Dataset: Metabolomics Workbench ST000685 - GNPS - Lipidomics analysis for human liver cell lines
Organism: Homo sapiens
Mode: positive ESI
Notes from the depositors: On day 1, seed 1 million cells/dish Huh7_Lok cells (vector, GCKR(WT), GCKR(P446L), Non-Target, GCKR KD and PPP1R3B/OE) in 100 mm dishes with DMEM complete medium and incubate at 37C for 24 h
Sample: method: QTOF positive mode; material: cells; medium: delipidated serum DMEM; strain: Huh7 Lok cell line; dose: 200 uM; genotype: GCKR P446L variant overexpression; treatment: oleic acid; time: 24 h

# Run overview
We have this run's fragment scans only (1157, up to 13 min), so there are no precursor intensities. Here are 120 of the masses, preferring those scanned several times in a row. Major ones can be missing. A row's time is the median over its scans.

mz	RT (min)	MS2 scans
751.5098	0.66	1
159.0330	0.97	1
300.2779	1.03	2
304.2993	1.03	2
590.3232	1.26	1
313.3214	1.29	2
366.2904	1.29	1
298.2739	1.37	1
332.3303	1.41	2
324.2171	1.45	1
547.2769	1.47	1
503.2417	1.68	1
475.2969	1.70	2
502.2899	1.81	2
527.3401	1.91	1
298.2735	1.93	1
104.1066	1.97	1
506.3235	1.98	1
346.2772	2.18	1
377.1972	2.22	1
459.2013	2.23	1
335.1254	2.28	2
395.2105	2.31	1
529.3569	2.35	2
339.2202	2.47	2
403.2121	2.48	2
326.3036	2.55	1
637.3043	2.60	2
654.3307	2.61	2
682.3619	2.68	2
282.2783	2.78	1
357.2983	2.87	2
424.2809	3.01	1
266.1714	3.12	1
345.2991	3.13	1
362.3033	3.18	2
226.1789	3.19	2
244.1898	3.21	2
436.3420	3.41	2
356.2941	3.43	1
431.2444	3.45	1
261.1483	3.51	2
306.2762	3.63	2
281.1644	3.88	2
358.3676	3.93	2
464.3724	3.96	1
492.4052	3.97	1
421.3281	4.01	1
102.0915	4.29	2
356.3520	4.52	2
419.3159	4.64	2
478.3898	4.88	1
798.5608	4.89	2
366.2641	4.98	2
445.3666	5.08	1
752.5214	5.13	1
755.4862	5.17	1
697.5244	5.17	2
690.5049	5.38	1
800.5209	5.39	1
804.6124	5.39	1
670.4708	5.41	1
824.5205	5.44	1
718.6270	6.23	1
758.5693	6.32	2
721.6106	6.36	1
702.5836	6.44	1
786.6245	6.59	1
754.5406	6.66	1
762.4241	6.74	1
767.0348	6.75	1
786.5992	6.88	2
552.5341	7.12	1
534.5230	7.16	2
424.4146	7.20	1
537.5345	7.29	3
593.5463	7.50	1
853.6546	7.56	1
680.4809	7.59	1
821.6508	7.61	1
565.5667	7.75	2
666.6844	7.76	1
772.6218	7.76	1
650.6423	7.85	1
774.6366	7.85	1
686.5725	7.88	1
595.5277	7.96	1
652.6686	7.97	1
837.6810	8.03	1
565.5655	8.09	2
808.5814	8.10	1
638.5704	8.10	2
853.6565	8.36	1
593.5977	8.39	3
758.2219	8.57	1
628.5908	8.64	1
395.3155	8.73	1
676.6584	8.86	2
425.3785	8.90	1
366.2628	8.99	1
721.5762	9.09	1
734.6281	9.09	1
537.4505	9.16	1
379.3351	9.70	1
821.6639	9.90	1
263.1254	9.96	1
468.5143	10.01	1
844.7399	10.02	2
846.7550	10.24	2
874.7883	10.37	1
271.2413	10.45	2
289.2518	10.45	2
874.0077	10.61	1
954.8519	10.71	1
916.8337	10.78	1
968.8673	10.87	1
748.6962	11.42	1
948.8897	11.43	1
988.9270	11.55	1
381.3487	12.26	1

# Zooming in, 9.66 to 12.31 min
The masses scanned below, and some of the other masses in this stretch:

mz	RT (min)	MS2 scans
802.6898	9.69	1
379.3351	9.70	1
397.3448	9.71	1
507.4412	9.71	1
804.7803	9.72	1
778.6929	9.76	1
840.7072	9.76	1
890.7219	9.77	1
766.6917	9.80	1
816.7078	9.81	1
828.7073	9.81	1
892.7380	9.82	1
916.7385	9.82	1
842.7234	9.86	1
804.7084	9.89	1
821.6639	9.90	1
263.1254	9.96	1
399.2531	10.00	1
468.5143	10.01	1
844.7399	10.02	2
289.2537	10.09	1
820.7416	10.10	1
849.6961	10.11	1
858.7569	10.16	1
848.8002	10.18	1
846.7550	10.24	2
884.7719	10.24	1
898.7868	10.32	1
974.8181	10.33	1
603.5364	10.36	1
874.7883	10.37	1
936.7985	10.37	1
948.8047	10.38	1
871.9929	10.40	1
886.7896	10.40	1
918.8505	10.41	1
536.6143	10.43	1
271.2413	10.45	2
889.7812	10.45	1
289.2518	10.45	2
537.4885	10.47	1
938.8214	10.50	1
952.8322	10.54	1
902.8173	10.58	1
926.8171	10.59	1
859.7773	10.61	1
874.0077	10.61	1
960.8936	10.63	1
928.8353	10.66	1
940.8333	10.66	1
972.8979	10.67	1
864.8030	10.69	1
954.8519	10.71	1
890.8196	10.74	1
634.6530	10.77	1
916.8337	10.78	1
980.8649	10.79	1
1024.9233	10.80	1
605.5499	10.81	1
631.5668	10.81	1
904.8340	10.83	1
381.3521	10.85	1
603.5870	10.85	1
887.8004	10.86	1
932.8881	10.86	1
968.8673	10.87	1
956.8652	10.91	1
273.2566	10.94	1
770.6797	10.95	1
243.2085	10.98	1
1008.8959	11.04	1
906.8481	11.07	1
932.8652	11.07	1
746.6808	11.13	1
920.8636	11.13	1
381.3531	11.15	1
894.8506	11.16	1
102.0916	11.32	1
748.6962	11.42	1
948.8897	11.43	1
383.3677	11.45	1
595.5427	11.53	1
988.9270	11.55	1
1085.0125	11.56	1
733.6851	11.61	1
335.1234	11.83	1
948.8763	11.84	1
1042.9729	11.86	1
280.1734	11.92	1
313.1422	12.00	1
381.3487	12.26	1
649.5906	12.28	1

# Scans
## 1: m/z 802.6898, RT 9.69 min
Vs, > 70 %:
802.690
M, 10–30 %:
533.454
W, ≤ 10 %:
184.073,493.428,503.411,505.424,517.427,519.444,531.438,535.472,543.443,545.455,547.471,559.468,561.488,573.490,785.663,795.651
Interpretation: Ion C50H92NO6+, likely [M+NH4]+ of C50H88O6; structure open. Confidence 0.91. Likely class: Glycerolipids.
Peak formulas, by exact mass:
493.428 = C31H57O4+
503.411 = C32H55O4+
505.424 = C32H57O4+
517.427 = C33H57O4+
519.444 = C33H59O4+
531.438 = C34H59O4+
533.454 = C34H61O4+
535.472 = C34H63O4+
543.443 = C35H59O4+
545.455 = C35H61O4+
547.471 = C35H63O4+
559.468 = C36H63O4+
561.488 = C36H65O4+
573.490 = C37H65O4+
785.663 = C50H89O6+ (loss of NH3)
802.690 = C50H92NO6+ (precursor)

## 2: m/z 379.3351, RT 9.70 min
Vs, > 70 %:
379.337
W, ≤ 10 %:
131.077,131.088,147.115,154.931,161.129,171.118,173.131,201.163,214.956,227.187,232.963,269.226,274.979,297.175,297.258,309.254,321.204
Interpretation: Tentative composition C28H43+. This ion alone may not settle the call.

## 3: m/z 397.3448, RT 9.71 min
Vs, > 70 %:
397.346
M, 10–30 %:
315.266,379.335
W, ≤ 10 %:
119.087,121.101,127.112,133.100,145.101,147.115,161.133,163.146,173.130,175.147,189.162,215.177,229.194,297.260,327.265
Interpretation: Tentative composition C28H45O+. Confidence 0.80.
Possible structures for C28H44O [M+H]+ (probability):
ergosta-5,7,24(28)-trien-3beta-ol, C=C(CCC(C)C1CCC2C3=CC=C4CC(O)CCC4(C)C3CCC21C)C(C)C, p=18%
Vitamin D2, C=C1CCC(O)CC1=CC=C1CCCC2(C)C1CCC2C(C)C=CC(C)C(C)C, p=13%
Ergosterol D, CC(C)C(C)C=CC(C)C1CCC2C3=CCC4CC(O)CCC4(C)C3=CCC21C, p=9%
C=C1CCC(O)CC1=CC=C1CCCC2(C)C1CCC2C(C)CCC(=C)C(C)C, p=8%
24-MECTO, C=C(CCC(C)C1CCC2C3=CCC4CC(O)CCC4(C)C3=CCC21C)C(C)C, p=3%
other, p=49%
Peak formulas, by exact mass:
121.101 = C9H13+
127.112 = C8H15O+
133.100 = C10H13+
145.101 = C11H13+
161.133 = C12H17+
163.146 = C12H19+
175.147 = C13H19+
229.194 = C17H25+ (loss of C11H20O)
315.266 = C22H35O+ (loss of C6H10)
327.265 = C23H35O+ (loss of C5H10)
379.335 = C28H43+ (loss of H2O)
397.346 = C28H45O+ (precursor)

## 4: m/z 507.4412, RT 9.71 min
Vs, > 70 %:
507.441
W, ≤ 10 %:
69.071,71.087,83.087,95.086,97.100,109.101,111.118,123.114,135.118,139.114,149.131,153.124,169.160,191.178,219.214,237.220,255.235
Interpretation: Tentative composition C32H59O4+. A better scan would help confirm this.

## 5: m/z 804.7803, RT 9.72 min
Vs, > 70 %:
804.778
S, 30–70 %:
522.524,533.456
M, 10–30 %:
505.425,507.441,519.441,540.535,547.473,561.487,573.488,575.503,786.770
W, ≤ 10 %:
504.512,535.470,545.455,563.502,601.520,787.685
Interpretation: Tentative composition C52H102NO4+.

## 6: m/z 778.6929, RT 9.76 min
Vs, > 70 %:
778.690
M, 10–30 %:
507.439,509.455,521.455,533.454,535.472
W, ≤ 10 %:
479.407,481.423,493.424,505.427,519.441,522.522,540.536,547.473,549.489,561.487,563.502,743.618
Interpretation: Ion formula C48H92NO6+; adduct and structure open. Confidence 1.00. Likely class: Glycerolipids.
Peak formulas, by exact mass:
479.407 = C30H55O4+
481.423 = C30H57O4+
493.424 = C31H57O4+
505.427 = C32H57O4+
507.439 = C32H59O4+
509.455 = C32H61O4+
519.441 = C33H59O4+
521.455 = C33H61O4+
522.522 = C34H68NO2+
533.454 = C34H61O4+
535.472 = C34H63O4+
540.536 = C34H70NO3+
547.473 = C35H63O4+
549.489 = C35H65O4+
561.487 = C36H65O4+
563.502 = C36H67O4+
778.690 = C48H92NO6+ (precursor)

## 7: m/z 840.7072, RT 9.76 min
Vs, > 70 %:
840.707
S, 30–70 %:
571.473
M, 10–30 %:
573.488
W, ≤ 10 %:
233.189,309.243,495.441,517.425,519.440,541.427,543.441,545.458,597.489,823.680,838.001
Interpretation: [M+NH4]+ of TG 50:6, C53H90O6 (rule-based lipid annotation).
Peak formulas, by exact mass:
309.243 = C19H33O3+
495.441 = C31H59O4+
517.425 = C33H57O4+
519.440 = C33H59O4+
541.427 = C35H57O4+
543.441 = C35H59O4+
571.473 = C37H63O4+
573.488 = C37H65O4+
597.489 = C39H65O4+
823.680 = C53H91O6+ (loss of NH3)
840.707 = C53H94NO6+ (precursor)

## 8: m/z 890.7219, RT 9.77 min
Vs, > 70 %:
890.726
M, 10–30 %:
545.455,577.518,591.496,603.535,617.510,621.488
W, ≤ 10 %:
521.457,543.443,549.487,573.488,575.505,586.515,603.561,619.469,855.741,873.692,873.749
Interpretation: [M+NH4]+ of TG 54:9, C57H92O6 (rule-based lipid annotation).
Peak formulas, by exact mass:
521.457 = C33H61O4+
545.455 = C35H61O4+
549.487 = C35H65O4+
573.488 = C37H65O4+
577.518 = C37H69O4+
591.496 = C37H67O5+
603.535 = C39H71O4+
617.510 = C39H69O5+
619.469 = C41H63O4+
621.488 = C41H65O4+
873.692 = C57H93O6+ (loss of NH3)
890.726 = C57H96NO6+ (precursor)

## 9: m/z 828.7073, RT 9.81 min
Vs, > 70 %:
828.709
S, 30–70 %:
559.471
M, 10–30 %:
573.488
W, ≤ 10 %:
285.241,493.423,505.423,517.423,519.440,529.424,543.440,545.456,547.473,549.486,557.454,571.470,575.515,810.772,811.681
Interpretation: [M+NH4]+ of TG 49:5, C52H90O6 (rule-based lipid annotation).
Peak formulas, by exact mass:
505.423 = C32H57O4+
517.423 = C33H57O4+
519.440 = C33H59O4+
529.424 = C34H57O4+
543.440 = C35H59O4+
545.456 = C35H61O4+
547.473 = C35H63O4+
549.486 = C35H65O4+
557.454 = C36H61O4+
559.471 = C36H63O4+
571.470 = C37H63O4+
573.488 = C37H65O4+
811.681 = C52H91O6+ (loss of NH3)
828.709 = C52H94NO6+ (precursor)

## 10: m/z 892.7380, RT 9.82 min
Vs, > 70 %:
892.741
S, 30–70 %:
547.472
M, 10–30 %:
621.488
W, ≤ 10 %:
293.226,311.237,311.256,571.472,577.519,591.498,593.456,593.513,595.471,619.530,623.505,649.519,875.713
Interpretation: triacylglycerol; TG 54:8; C57H94O6; [M+NH4]+.
Peak formulas, by exact mass:
293.226 = C22H29+
311.237 = C22H31O+
311.256 = C19H35O3+
547.472 = C35H63O4+
577.519 = C37H69O4+
593.456 = C39H61O4+
593.513 = C37H69O5+
595.471 = C39H63O4+
619.530 = C39H71O5+
621.488 = C41H65O4+
623.505 = C41H67O4+
649.519 = C43H69O4+
875.713 = C57H95O6+ (loss of NH3)
892.741 = C57H98NO6+ (precursor)

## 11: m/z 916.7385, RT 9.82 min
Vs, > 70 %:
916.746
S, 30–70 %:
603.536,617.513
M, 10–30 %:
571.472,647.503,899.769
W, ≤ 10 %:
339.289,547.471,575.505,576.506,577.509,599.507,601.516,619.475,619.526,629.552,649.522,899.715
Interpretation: [M+NH4]+ of TG 56:10, C59H94O6 (rule-based lipid annotation).
Peak formulas, by exact mass:
339.289 = C21H39O3+
547.471 = C35H63O4+
571.472 = C37H63O4+
601.516 = C39H69O4+
603.536 = C39H71O4+
617.513 = C39H69O5+
619.475 = C41H63O4+
619.526 = C39H71O5+
629.552 = C41H73O4+
647.503 = C43H67O4+
649.522 = C43H69O4+
899.715 = C59H95O6+ (loss of NH3)
916.746 = C59H98NO6+ (precursor)

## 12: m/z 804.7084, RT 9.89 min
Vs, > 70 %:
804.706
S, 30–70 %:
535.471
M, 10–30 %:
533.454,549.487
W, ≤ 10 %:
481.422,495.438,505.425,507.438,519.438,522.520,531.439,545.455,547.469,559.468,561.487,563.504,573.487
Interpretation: Level 3: TG 47:3 | C50H90O6 | [M+NH4]+.
Peak formulas, by exact mass:
481.422 = C30H57O4+
505.425 = C32H57O4+
519.438 = C33H59O4+
522.520 = C34H68NO2+
531.439 = C34H59O4+
533.454 = C34H61O4+
535.471 = C34H63O4+
545.455 = C35H61O4+
547.469 = C35H63O4+
549.487 = C35H65O4+
559.468 = C36H63O4+
561.487 = C36H65O4+
563.504 = C36H67O4+
573.487 = C37H65O4+
804.706 = C50H94NO6+ (precursor)

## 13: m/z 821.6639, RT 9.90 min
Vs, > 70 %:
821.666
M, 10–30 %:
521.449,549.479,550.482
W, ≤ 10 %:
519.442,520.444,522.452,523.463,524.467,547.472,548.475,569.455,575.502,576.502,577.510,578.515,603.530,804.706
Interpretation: Tentative composition C51H90NaO6+.

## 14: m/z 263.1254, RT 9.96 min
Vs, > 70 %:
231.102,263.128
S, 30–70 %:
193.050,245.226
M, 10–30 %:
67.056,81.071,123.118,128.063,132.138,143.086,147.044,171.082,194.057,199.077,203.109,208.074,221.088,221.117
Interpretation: Tentative composition C15H19O4+. The call may need more than this one scan. Confidence 0.83.
Peak formulas, by exact mass:
81.071 = C6H9+ (loss of C9H10O4)
123.118 = C9H15+ (loss of C6H4O4)
143.086 = C11H11+ (loss of C4H8O4)
147.044 = C9H7O2+ (loss of C6H12O2)
193.050 = C10H9O4+ (loss of C5H10)
221.117 = C13H17O3+ (loss of C2H2O)
231.102 = C14H15O3+ (loss of CH4O)
263.128 = C15H19O4+ (precursor)

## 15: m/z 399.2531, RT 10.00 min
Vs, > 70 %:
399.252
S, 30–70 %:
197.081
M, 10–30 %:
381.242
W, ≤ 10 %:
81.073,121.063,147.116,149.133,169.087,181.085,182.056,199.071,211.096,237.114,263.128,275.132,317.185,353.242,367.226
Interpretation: Ion formula C25H35O4+; adduct and structure open. Confidence 0.98.
Possible structures for C25H34O4 [M+H]+ (probability):
COC1=C(OC)C(=O)C(CCCCCCCCCCc2ccccc2)=C(C)C1=O, p=47%
other, p=53%
Peak formulas, by exact mass:
147.116 = C11H15+
149.133 = C11H17+
169.087 = C9H13O3+
181.085 = C10H13O3+
197.081 = C10H13O4+
211.096 = C11H15O4+ (loss of C14H20)
237.114 = C13H17O4+ (loss of C12H18)
263.128 = C15H19O4+ (loss of C10H16)
367.226 = C24H31O3+ (loss of CH4O)
381.242 = C25H33O3+ (loss of H2O)
399.252 = C25H35O4+ (precursor)

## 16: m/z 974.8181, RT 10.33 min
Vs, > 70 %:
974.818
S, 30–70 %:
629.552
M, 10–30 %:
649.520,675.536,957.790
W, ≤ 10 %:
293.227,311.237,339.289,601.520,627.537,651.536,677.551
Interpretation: [M+NH4]+ of TG 60:9, C63H104O6 (rule-based lipid annotation).
Peak formulas, by exact mass:
311.237 = C22H31O+
339.289 = C21H39O3+
601.520 = C39H69O4+
627.537 = C41H71O4+
629.552 = C41H73O4+
649.520 = C43H69O4+
651.536 = C43H71O4+
675.536 = C45H71O4+
677.551 = C45H73O4+
957.790 = C63H105O6+ (loss of NH3)
974.818 = C63H108NO6+ (precursor)

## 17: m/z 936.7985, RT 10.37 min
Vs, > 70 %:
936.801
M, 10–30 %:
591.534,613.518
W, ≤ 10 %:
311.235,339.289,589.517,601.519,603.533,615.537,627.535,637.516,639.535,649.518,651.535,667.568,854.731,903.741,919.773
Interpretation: triacylglycerol; TG 57:7; C60H102O6; [M+NH4]+.
Peak formulas, by exact mass:
311.235 = C22H31O+
339.289 = C21H39O3+
589.517 = C38H69O4+
591.534 = C38H71O4+
601.519 = C39H69O4+
603.533 = C39H71O4+
613.518 = C40H69O4+
615.537 = C40H71O4+
627.535 = C41H71O4+
637.516 = C42H69O4+
639.535 = C42H71O4+
649.518 = C43H69O4+
651.535 = C43H71O4+
667.568 = C44H75O4+
854.731 = C58H96NO3+
919.773 = C60H103O6+ (loss of NH3)
936.801 = C60H106NO6+ (precursor)

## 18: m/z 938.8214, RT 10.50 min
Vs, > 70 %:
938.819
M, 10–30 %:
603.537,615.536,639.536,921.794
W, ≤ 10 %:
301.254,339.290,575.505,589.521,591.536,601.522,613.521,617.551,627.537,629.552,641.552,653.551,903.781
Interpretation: Ion formula C60H108NO6+; adduct and structure open. Confidence 0.99. Likely class: Glycerolipids.
Peak formulas, by exact mass:
301.254 = C21H33O+
339.290 = C21H39O3+
601.522 = C39H69O4+
613.521 = C40H69O4+
615.536 = C40H71O4+
617.551 = C40H73O4+
627.537 = C41H71O4+
629.552 = C41H73O4+
639.536 = C42H71O4+
641.552 = C42H73O4+
653.551 = C43H73O4+
903.781 = C60H103O5+ (loss of H2O + NH3)
921.794 = C60H105O6+ (loss of NH3)
938.819 = C60H108NO6+ (precursor)

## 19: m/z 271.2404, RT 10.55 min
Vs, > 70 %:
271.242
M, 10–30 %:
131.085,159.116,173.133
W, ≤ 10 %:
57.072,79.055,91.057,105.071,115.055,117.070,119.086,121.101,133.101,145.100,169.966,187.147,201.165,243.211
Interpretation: Ion formula C20H31+; adduct and structure open. Confidence 1.00.
Peak formulas, by exact mass:
79.055 = C6H7+ (loss of C14H24)
105.071 = C8H9+ (loss of C12H22)
115.055 = C9H7+ (loss of C11H24)
117.070 = C9H9+ (loss of C11H22)
119.086 = C9H11+ (loss of C11H20)
121.101 = C9H13+ (loss of C11H18)
131.085 = C10H11+ (loss of C10H20)
133.101 = C10H13+ (loss of C10H18)
145.100 = C11H13+ (loss of C9H18)
159.116 = C12H15+ (loss of C8H16)
173.133 = C13H17+ (loss of C7H14)
187.147 = C14H19+ (loss of C6H12)
201.165 = C15H21+ (loss of C5H10)
243.211 = C18H27+ (loss of C2H4)
271.242 = C20H31+ (precursor)

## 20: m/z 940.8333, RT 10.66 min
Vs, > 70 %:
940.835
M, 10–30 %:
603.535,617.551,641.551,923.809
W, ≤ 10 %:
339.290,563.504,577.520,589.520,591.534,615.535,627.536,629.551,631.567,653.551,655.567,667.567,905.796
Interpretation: Ion formula C60H110NO6+; adduct and structure open. Confidence 0.98. Likely class: Glycerolipids.
Peak formulas, by exact mass:
339.290 = C21H39O3+
563.504 = C36H67O4+
589.520 = C38H69O4+
591.534 = C38H71O4+
603.535 = C39H71O4+
615.535 = C40H71O4+
617.551 = C40H73O4+
627.536 = C41H71O4+
629.551 = C41H73O4+
631.567 = C41H75O4+
641.551 = C42H73O4+
653.551 = C43H73O4+
655.567 = C43H75O4+
667.567 = C44H75O4+
905.796 = C60H105O5+ (loss of H2O + NH3)
923.809 = C60H107O6+ (loss of NH3)
940.835 = C60H110NO6+ (precursor)

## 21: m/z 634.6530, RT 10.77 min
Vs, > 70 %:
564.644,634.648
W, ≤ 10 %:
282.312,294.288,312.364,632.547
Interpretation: Formula candidates: C42H84NO2+, score 0.47.

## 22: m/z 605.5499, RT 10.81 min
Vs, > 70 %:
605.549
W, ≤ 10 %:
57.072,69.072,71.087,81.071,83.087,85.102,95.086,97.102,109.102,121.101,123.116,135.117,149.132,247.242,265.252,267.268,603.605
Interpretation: Tentative composition C39H73O4+. Confidence 0.79.
Peak formulas, by exact mass:
83.087 = C6H11+
85.102 = C6H13+
95.086 = C7H11+
97.102 = C7H13+
109.102 = C8H13+
121.101 = C9H13+
123.116 = C9H15+
135.117 = C10H15+
149.132 = C11H17+
247.242 = C18H31+
265.252 = C18H33O+
267.268 = C18H35O+
605.549 = C39H73O4+ (precursor)

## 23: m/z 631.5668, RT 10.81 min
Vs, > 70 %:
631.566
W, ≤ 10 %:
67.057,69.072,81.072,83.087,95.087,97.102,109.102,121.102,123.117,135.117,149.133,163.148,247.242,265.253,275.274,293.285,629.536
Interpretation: Tentative composition C41H75O4+.
Peak formulas, by exact mass:
97.102 = C7H13+
109.102 = C8H13+
121.102 = C9H13+
123.117 = C9H15+
135.117 = C10H15+
149.133 = C11H17+
163.148 = C12H19+
247.242 = C18H31+
265.253 = C18H33O+
275.274 = C20H35+
293.285 = C20H37O+
631.566 = C41H75O4+ (precursor)

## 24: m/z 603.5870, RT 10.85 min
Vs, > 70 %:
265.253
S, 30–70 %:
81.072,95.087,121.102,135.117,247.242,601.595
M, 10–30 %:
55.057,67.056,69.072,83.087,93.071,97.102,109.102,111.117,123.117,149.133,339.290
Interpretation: By mass alone: 149.133 C11H17+, 135.117 C10H15+, 123.117 C9H15+, 121.102 C9H13+, 111.117 C8H15+, 109.102 C8H13+.

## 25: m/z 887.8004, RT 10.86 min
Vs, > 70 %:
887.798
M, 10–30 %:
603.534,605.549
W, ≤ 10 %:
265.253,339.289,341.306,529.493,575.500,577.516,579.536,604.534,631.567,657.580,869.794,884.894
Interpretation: Ion C57H107O6+, likely [M+H]+ of C57H106O6; structure open. Confidence 0.79. Likely class: Glycerolipids. A better scan would help confirm this.
Peak formulas, by exact mass:
339.289 = C21H39O3+
529.493 = C36H65O2+
577.516 = C37H69O4+
603.534 = C39H71O4+
605.549 = C39H73O4+
631.567 = C41H75O4+
657.580 = C43H77O4+
869.794 = C57H105O5+ (loss of H2O)
887.798 = C57H107O6+ (precursor)

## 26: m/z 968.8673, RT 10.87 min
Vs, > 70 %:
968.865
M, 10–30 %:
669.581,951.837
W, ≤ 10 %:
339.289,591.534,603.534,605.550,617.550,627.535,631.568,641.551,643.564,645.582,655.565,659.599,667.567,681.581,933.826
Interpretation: Lipid: TG 59:5 (C62H110O6, [M+NH4]+).
Peak formulas, by exact mass:
339.289 = C21H39O3+
591.534 = C38H71O4+
603.534 = C39H71O4+
605.550 = C39H73O4+
617.550 = C40H73O4+
627.535 = C41H71O4+
631.568 = C41H75O4+
641.551 = C42H73O4+
643.564 = C42H75O4+
645.582 = C42H77O4+
655.565 = C43H75O4+
659.599 = C43H79O4+
667.567 = C44H75O4+
669.581 = C44H77O4+
681.581 = C45H77O4+
933.826 = C62H109O5+ (loss of H2O + NH3)
951.837 = C62H111O6+ (loss of NH3)
968.865 = C62H114NO6+ (precursor)

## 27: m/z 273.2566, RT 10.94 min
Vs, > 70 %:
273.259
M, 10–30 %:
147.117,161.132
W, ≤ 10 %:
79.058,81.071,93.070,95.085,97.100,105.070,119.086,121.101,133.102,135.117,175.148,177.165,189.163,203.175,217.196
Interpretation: Ion formula C20H33+; adduct and structure open. Confidence 1.00.
Peak formulas, by exact mass:
93.070 = C7H9+ (loss of C13H24)
95.085 = C7H11+ (loss of C13H22)
97.100 = C7H13+ (loss of C13H20)
105.070 = C8H9+ (loss of C12H24)
119.086 = C9H11+ (loss of C11H22)
121.101 = C9H13+ (loss of C11H20)
133.102 = C10H13+ (loss of C10H20)
135.117 = C10H15+ (loss of C10H18)
147.117 = C11H15+ (loss of C9H18)
161.132 = C12H17+ (loss of C8H16)
175.148 = C13H19+ (loss of C7H14)
189.163 = C14H21+ (loss of C6H12)
217.196 = C16H25+ (loss of C4H8)
273.259 = C20H33+ (precursor)

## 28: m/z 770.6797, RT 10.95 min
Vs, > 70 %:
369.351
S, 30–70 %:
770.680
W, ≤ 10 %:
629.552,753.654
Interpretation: A weak lead: CE 26:6, C53H84O2, [M+NH4]+. Confidence 0.63.
Peak formulas, by exact mass:
369.351 = C27H45+
770.680 = C53H88NO2+ (precursor)

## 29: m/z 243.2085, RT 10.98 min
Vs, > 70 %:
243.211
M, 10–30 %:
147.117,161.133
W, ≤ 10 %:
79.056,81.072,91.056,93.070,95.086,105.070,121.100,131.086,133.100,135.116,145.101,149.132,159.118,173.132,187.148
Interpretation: Ion formula C18H27+; adduct and structure open. Confidence 1.00.
Peak formulas, by exact mass:
93.070 = C7H9+ (loss of C11H18)
95.086 = C7H11+ (loss of C11H16)
105.070 = C8H9+ (loss of C10H18)
121.100 = C9H13+ (loss of C9H14)
131.086 = C10H11+ (loss of C8H16)
133.100 = C10H13+ (loss of C8H14)
135.116 = C10H15+ (loss of C8H12)
145.101 = C11H13+ (loss of C7H14)
147.117 = C11H15+ (loss of C7H12)
149.132 = C11H17+ (loss of C7H10)
161.133 = C12H17+ (loss of C6H10)
173.132 = C13H17+ (loss of C5H10)
187.148 = C14H19+ (loss of C4H8)
243.211 = C18H27+ (precursor)

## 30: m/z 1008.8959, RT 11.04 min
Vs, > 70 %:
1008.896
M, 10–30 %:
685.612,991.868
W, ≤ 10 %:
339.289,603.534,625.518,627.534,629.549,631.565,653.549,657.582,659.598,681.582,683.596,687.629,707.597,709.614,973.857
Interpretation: Lipid: TG 62:6 (C65H114O6, [M+NH4]+).
Peak formulas, by exact mass:
339.289 = C21H39O3+
603.534 = C39H71O4+
625.518 = C41H69O4+
627.534 = C41H71O4+
629.549 = C41H73O4+
631.565 = C41H75O4+
653.549 = C43H73O4+
657.582 = C43H77O4+
659.598 = C43H79O4+
681.582 = C45H77O4+
683.596 = C45H79O4+
685.612 = C45H81O4+
687.629 = C45H83O4+
707.597 = C47H79O4+
709.614 = C47H81O4+
973.857 = C65H113O5+ (loss of H2O + NH3)
991.868 = C65H115O6+ (loss of NH3)
1008.896 = C65H118NO6+ (precursor)

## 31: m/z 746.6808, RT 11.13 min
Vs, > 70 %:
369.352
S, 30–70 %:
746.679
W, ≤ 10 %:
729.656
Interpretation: Lipid: CE 24:4 (C51H84O2, [M+NH4]+). Double-bond position and branching are not determined.
Peak formulas, by exact mass:
369.352 = C27H45+
746.679 = C51H88NO2+ (precursor)

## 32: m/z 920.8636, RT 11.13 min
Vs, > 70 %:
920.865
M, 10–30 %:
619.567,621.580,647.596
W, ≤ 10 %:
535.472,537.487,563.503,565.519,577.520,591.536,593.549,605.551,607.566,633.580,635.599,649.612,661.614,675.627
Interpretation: Lipid: TG 55:1 (C58H110O6, [M+NH4]+). Sum composition; the individual chains are not resolved.
Peak formulas, by exact mass:
535.472 = C34H63O4+
537.487 = C34H65O4+
563.503 = C36H67O4+
565.519 = C36H69O4+
577.520 = C37H69O4+
591.536 = C38H71O4+
593.549 = C38H73O4+
605.551 = C39H73O4+
607.566 = C39H75O4+
619.567 = C40H75O4+
621.580 = C40H77O4+
633.580 = C41H77O4+
635.599 = C41H79O4+
647.596 = C42H79O4+
649.612 = C42H81O4+
661.614 = C43H81O4+
675.627 = C44H83O4+
920.865 = C58H114NO6+ (precursor)

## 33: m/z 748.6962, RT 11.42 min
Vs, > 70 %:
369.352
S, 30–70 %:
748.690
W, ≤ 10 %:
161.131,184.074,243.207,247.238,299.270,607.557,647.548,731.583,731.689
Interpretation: cholesteryl ester; CE 24:3; C51H86O2; [M+NH4]+.
Peak formulas, by exact mass:
369.352 = C27H45+
748.690 = C51H90NO2+ (precursor)

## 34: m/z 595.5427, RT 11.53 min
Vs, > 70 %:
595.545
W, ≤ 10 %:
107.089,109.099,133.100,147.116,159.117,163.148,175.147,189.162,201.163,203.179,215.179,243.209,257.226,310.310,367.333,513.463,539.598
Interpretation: By mass alone: 163.148 C12H19+, 159.117 C12H15+.

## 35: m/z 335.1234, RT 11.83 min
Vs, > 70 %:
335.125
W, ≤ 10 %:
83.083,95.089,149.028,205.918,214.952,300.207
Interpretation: Tentative composition C19H20NaO4+. This ion alone may not settle the call.

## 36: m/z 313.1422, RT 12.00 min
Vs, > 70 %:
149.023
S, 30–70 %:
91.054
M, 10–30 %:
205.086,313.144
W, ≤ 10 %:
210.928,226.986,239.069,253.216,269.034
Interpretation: [M+H]+ of C19H20O4; probably Benzyl butyl phthalate, CCCCOC(=O)c1ccccc1C(=O)OCc1ccccc1 or a near isomer. Confidence 0.79. Likely class: Benzene and substituted derivatives.
Possible structures for C19H20O4 [M+H]+ (probability):
Benzyl butyl phthalate, CCCCOC(=O)c1ccccc1C(=O)OCc1ccccc1, p=44%
other, p=56%
Peak formulas, by exact mass:
91.054 = C7H7+
149.023 = C8H5O3+ (loss of C11H16O)
205.086 = C12H13O3+ (loss of C7H8O)
239.069 = C15H11O3+ (loss of C4H10O)
313.144 = C19H21O4+ (precursor)

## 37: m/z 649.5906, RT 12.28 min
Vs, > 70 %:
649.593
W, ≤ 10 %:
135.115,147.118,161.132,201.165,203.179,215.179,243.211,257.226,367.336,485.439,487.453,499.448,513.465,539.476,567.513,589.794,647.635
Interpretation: Tentative composition C45H77O2+. Confidence 0.67.
Possible structures for C45H76O2 [M+H]+ (probability):
SE 27:2/18:1, CCCCCCCCC=CCCCCCCCC(=O)OC1CCC2(C)C(=CCC3C2CCC2(C)C(C(C)CCC=C(C)C)CCC32)C1, p=23%
other, p=77%
Peak formulas, by exact mass:
161.132 = C12H17+
201.165 = C15H21+
203.179 = C15H23+
215.179 = C16H23+
243.211 = C18H27+
257.226 = C19H29+
367.336 = C27H43+
487.453 = C33H59O2+ (loss of C12H18)
499.448 = C34H59O2+ (loss of C11H18)
513.465 = C35H61O2+ (loss of C10H16)
567.513 = C39H67O2+ (loss of C6H10)
649.593 = C45H77O2+ (precursor)

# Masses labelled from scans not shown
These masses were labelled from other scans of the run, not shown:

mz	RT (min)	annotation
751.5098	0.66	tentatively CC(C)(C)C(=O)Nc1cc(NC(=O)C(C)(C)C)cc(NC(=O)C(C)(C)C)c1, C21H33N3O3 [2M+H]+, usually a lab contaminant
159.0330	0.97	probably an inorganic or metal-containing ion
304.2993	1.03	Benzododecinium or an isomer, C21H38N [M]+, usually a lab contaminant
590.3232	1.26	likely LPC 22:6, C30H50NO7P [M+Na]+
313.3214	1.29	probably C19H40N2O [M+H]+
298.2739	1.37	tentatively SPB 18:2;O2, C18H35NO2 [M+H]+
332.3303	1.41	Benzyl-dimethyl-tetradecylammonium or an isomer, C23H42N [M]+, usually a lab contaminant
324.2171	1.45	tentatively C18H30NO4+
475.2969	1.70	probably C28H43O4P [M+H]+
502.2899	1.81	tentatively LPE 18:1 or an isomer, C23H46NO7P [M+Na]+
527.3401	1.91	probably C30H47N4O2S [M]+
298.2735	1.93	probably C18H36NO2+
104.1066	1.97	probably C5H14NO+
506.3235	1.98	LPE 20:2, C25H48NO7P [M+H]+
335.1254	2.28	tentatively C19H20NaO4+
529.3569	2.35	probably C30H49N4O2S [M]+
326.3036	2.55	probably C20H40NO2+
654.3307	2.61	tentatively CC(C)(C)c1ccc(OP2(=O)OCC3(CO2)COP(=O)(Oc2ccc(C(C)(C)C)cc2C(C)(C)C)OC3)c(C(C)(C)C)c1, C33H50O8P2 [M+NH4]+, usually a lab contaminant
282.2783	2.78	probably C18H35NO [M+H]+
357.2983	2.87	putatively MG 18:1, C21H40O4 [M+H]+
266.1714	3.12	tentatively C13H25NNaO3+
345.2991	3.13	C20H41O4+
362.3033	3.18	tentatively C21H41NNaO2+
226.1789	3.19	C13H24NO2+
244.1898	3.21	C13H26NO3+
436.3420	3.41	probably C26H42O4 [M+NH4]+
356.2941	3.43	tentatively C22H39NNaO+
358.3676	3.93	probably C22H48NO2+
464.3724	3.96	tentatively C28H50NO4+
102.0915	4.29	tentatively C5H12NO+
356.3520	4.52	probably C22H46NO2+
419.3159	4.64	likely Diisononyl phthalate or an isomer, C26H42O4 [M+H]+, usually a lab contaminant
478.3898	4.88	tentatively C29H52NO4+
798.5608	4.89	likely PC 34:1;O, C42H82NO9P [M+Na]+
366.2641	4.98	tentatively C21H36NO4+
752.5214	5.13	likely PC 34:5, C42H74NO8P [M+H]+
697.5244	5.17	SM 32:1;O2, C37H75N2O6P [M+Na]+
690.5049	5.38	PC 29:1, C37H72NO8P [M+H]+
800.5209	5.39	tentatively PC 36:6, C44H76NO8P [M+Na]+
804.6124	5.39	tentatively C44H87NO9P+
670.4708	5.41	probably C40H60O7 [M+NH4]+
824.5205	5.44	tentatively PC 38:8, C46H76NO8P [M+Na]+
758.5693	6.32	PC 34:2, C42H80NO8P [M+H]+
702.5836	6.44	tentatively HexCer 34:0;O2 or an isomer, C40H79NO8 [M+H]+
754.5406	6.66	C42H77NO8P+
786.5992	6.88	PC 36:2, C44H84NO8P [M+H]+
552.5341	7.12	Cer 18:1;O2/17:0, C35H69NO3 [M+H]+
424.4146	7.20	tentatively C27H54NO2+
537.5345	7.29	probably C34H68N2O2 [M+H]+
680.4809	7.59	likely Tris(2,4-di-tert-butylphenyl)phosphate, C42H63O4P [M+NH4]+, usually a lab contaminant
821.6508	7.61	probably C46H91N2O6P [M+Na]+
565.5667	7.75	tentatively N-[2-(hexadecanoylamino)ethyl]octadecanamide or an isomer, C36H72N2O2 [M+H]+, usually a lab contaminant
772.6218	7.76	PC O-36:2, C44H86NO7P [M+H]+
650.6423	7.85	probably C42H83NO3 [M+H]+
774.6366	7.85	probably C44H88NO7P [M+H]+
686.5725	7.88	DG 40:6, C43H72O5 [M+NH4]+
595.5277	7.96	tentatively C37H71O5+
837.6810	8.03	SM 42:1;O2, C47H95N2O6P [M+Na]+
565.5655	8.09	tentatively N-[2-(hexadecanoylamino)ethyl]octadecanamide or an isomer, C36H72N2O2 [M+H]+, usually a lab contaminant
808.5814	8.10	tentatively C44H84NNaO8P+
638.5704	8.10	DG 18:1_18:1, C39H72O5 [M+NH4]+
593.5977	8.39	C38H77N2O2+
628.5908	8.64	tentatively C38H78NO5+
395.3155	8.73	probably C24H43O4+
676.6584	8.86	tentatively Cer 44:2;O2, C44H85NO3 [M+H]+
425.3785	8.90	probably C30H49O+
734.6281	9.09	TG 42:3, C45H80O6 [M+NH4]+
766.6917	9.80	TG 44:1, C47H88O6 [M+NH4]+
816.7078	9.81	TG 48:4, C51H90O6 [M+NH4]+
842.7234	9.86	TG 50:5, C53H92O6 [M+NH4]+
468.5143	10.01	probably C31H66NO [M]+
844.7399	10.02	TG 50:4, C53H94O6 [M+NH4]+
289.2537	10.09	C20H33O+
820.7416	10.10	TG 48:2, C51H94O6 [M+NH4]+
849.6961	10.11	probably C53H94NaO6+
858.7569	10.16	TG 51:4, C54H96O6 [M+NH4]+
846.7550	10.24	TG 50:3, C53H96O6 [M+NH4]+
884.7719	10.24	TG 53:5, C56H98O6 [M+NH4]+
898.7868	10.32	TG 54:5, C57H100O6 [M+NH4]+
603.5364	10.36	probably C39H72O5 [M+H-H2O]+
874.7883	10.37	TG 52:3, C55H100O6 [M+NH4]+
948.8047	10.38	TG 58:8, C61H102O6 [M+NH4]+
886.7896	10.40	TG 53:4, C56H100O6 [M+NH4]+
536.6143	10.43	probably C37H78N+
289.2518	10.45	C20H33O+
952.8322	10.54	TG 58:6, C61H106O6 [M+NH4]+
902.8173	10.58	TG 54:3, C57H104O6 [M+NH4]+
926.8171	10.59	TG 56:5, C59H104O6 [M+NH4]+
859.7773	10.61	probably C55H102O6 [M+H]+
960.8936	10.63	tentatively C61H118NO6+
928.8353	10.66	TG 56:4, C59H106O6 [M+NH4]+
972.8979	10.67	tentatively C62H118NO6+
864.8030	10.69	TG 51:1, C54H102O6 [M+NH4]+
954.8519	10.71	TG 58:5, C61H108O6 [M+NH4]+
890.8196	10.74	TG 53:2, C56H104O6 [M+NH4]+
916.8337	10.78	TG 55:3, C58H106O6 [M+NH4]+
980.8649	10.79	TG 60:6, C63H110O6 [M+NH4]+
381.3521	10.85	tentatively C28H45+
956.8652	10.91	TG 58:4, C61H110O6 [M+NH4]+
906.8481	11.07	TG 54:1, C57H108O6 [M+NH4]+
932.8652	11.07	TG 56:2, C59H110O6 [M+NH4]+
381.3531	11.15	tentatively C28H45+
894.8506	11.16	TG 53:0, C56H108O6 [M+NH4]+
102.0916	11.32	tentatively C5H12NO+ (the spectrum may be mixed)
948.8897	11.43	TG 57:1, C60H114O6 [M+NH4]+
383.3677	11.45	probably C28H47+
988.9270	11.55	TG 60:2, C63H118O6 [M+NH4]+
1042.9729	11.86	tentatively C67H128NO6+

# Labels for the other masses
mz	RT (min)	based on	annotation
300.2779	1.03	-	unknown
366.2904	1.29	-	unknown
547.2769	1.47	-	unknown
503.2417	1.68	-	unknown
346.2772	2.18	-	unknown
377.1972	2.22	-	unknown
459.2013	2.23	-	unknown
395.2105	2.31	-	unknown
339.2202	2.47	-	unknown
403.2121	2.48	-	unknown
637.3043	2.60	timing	probably [M+H]+ of the molecule that gives 654.3307 (C33H50O8P2), usually a lab contaminant
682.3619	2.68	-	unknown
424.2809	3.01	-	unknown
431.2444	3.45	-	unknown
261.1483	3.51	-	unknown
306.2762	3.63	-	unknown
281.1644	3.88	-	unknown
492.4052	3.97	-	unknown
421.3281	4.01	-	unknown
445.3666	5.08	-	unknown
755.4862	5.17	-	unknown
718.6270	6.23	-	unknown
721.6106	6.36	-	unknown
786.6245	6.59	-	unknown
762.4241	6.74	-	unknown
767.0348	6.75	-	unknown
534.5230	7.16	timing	probably [M+H-H2O]+ of the molecule that gives 552.5341 (Cer 18:1;O2/17:0)
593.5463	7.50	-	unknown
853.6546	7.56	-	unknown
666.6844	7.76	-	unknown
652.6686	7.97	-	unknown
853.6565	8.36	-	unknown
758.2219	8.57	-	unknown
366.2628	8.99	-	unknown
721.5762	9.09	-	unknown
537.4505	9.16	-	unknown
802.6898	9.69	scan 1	probably C50H88O6 [M+NH4]+
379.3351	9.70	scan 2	tentatively C28H43+
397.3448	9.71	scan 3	tentatively C28H45O+
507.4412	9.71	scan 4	tentatively C32H59O4+
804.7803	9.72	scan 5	tentatively C52H102NO4+
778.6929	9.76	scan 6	C48H92NO6+
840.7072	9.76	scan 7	TG 50:6, C53H90O6 [M+NH4]+
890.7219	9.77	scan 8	TG 54:9, C57H92O6 [M+NH4]+
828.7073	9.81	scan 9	TG 49:5, C52H90O6 [M+NH4]+
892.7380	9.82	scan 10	TG 54:8, C57H94O6 [M+NH4]+
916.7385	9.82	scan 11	TG 56:10, C59H94O6 [M+NH4]+
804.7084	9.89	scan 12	TG 47:3, C50H90O6 [M+NH4]+
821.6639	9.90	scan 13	tentatively C51H90NaO6+
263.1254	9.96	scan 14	tentatively C15H19O4+
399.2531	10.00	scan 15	C25H35O4+
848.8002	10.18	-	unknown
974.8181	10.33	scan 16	TG 60:9, C63H104O6 [M+NH4]+
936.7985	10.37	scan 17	TG 57:7, C60H102O6 [M+NH4]+
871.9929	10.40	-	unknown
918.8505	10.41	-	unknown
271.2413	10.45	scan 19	C20H31+
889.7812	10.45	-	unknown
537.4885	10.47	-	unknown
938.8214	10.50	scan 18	C60H108NO6+
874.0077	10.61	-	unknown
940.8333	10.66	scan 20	C60H110NO6+
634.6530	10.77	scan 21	unknown
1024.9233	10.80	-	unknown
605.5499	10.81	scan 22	tentatively C39H73O4+
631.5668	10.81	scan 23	tentatively C41H75O4+
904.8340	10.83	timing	probably [M+NH4]+ of the molecule that gives 887.8004 (C57H106O6)
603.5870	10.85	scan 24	unknown
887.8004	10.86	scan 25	probably C57H106O6 [M+H]+
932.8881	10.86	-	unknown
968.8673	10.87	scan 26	TG 59:5, C62H110O6 [M+NH4]+
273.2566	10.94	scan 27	C20H33+
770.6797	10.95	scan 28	tentatively CE 26:6, C53H84O2 [M+NH4]+
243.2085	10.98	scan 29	C18H27+
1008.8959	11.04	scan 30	TG 62:6, C65H114O6 [M+NH4]+
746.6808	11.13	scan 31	CE 24:4, C51H84O2 [M+NH4]+
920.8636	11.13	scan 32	TG 55:1, C58H110O6 [M+NH4]+
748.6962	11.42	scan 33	CE 24:3, C51H86O2 [M+NH4]+
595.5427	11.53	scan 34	unknown
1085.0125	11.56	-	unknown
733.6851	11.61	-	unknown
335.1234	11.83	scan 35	tentatively C19H20NaO4+
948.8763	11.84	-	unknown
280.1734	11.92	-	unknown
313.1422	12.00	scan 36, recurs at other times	likely Benzyl butyl phthalate or an isomer, C19H20O4 [M+H]+, usually a lab contaminant (perhaps background, or a peak's tail)
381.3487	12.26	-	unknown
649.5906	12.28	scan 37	tentatively C45H77O2+

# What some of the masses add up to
- At 2.61 min, 2 masses probably come from one molecule, tentatively CC(C)(C)c1ccc(OP2(=O)OCC3(CO2)COP(=O)(Oc2ccc(C(C)(C)C)cc2C(C)(C)C)OC3)c(C(C)(C)C)c1 (C33H50O8P2), usually a lab contaminant: 654.3307 [M+NH4]+ and 637.3043 [M+H]+.
- At 7.12 min, 2 masses probably come from one molecule, Cer 18:1;O2/17:0 (C35H69NO3): 552.5341 [M+H]+ and 534.5230 [M+H-H2O]+.
- At 10.86 min, 2 masses probably come from one molecule, C57H106O6: 887.8004 [M+H]+ and 904.8340 [M+NH4]+.